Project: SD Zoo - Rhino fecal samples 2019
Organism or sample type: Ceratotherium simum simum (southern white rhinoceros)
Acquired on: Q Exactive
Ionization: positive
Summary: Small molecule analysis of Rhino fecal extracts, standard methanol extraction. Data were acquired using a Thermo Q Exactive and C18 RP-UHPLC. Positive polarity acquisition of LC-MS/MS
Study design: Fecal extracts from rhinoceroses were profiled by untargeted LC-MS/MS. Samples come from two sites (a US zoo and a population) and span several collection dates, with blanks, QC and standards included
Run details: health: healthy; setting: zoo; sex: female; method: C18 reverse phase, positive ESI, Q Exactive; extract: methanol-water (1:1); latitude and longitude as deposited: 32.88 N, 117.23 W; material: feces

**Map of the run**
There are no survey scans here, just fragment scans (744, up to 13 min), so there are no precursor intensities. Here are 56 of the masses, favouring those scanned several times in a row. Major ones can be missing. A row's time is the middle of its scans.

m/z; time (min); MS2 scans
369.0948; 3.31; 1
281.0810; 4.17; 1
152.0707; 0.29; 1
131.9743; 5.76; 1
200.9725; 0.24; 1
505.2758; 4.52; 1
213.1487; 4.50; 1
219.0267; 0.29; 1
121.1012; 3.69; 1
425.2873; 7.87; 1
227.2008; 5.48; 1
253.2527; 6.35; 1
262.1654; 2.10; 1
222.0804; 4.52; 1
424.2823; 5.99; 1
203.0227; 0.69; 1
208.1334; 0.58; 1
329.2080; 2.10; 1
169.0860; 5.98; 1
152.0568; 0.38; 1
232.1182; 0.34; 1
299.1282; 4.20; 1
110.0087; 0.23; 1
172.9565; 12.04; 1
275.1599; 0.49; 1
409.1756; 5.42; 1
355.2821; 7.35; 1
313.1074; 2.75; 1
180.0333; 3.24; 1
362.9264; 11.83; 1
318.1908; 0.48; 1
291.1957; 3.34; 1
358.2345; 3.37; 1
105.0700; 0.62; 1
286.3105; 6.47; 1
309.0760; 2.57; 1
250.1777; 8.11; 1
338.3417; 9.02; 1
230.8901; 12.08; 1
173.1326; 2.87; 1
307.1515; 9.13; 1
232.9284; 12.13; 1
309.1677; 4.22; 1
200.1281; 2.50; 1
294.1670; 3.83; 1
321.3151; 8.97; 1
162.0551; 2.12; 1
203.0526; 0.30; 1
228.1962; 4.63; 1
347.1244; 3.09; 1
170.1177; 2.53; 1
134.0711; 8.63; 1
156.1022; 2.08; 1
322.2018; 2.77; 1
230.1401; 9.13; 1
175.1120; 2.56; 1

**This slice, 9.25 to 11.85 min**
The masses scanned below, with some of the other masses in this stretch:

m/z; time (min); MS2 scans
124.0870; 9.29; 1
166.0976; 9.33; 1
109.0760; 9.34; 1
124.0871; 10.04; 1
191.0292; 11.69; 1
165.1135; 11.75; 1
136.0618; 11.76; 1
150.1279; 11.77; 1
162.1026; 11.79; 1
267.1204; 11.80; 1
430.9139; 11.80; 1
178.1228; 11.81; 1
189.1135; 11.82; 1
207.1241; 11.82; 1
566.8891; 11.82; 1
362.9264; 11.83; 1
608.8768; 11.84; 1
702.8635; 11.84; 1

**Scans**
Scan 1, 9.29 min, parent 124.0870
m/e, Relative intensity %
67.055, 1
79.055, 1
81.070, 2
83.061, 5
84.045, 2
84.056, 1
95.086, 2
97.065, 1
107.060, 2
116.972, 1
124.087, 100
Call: Composition C6H10N3+; not identified further. Confidence 1.00.
Assigned peaks:
  m/z 124.087 C6H10N3+ (precursor)
  m/z 107.060 C6H7N2+ loss of NH3
  m/z 84.056 C3H6N3+ loss of C3H4
  m/z 83.061 C4H7N2+ loss of C2H3N
  m/z 67.055 C5H7+ loss of CH3N3

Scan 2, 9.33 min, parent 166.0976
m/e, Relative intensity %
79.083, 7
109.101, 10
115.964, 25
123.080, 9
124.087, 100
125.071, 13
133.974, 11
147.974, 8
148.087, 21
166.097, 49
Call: Ion C8H12N3O+, likely [M+H]+ of C8H11N3O; structure open. Confidence 0.94.
Assigned peaks:
  m/z 166.097 C8H12N3O+ (precursor)
  m/z 148.087 C8H10N3+ loss of H2O
  m/z 125.071 C6H9N2O+ loss of C2H3N
  m/z 124.087 C6H10N3+ loss of C2H2O
Chance of each structure for C8H11N3O [M+H]+:
  N-(4,6-dimethylpyrimidin-2-yl)acetamide, CC(=O)Nc1nc(C)cc(C)n1 5%
  N-(2,5-dimethylpyrimidin-4-yl)acetamide, CC(=O)Nc1nc(C)ncc1C (in silico) 5%
  other 90%

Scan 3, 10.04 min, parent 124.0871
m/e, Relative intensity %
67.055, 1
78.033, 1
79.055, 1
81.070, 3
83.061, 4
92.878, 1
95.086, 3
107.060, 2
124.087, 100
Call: Composition C6H10N3+; not identified further. Confidence 1.00.
Assigned peaks:
  m/z 124.087 C6H10N3+ (precursor)
  m/z 107.060 C6H7N2+ loss of NH3
  m/z 83.061 C4H7N2+ loss of C2H3N
  m/z 78.033 C5H4N+ loss of CH6N2
  m/z 67.055 C5H7+ loss of CH3N3

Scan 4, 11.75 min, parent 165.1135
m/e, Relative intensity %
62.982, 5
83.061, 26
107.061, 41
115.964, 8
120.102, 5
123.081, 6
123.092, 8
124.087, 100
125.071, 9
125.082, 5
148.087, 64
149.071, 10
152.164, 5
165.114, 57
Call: Composition C8H13N4+; not identified further. Confidence 1.00.
Assigned peaks:
  m/z 165.114 C8H13N4+ (precursor)
  m/z 148.087 C8H10N3+ loss of NH3
  m/z 125.082 C5H9N4+ loss of C3H4
  m/z 124.087 C6H10N3+ loss of C2H3N
  m/z 123.092 C7H11N2+ loss of CH2N2
  m/z 107.061 C6H7N2+ loss of C2H6N2
  m/z 83.061 C4H7N2+ loss of C4H6N2

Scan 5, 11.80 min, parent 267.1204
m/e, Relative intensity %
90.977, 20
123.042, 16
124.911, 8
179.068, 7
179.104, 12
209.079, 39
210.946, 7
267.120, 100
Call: Composition C12H20NaO5+; not identified further. Confidence 0.92.
Assigned peaks:
  m/z 267.120 C12H20NaO5+ (precursor)
  m/z 209.079 C9H14NaO4+ loss of C3H6O
  m/z 179.104 C9H16NaO2+ loss of C3H4O3
  m/z 179.068 C8H12NaO3+ loss of C4H8O2
  m/z 123.042 C5H8NaO2+ loss of C7H12O3

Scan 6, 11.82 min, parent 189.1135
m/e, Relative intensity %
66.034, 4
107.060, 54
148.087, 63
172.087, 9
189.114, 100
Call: Composition C10H13N4+; not identified further. Confidence 0.99.
Assigned peaks:
  m/z 189.114 C10H13N4+ (precursor)
  m/z 172.087 C10H10N3+ loss of NH3
  m/z 148.087 C8H10N3+ loss of C2H3N
  m/z 107.060 C6H7N2+ loss of C4H6N2
  m/z 66.034 C4H4N+ loss of C6H9N3

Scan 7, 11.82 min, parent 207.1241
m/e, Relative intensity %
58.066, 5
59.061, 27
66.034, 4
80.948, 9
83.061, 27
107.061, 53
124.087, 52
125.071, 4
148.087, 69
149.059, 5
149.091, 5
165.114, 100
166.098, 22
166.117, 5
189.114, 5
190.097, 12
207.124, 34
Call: Composition C10H15N4O+; not identified further. Confidence 0.99.
Assigned peaks:
  m/z 207.124 C10H15N4O+ (precursor)
  m/z 190.097 C10H12N3O+ loss of NH3
  m/z 189.114 C10H13N4+ loss of H2O
  m/z 166.098 C8H12N3O+ loss of C2H3N
  m/z 165.114 C8H13N4+ loss of C2H2O
  m/z 148.087 C8H10N3+ loss of C2H5NO
  m/z 125.071 C6H9N2O+ loss of C4H6N2
  m/z 124.087 C6H10N3+ loss of C4H5NO
  m/z 107.061 C6H7N2+ loss of C4H8N2O
  m/z 83.061 C4H7N2+ loss of C6H8N2O
  m/z 66.034 C4H4N+ loss of C6H11N3O
  m/z 59.061 C2H7N2+ loss of C8H8N2O
  m/z 58.066 C3H8N+ loss of C7H7N3O

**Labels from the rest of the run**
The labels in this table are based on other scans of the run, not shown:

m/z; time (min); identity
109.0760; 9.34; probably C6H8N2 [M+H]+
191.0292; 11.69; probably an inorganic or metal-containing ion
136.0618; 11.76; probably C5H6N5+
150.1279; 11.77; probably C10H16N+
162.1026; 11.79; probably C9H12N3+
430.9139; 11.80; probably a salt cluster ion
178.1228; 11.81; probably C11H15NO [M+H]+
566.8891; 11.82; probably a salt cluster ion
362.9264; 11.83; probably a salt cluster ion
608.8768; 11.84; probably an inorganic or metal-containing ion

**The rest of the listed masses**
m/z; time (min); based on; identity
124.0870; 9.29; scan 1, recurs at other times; C6H10N3+ (perhaps background, or a peak's tail)
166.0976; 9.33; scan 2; probably C8H11N3O [M+H]+
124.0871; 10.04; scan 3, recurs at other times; C6H10N3+ (perhaps background, or a peak's tail)
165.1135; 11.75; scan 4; C8H13N4+
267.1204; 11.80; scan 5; C12H20NaO5+
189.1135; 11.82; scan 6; C10H13N4+
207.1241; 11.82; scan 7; C10H15N4O+
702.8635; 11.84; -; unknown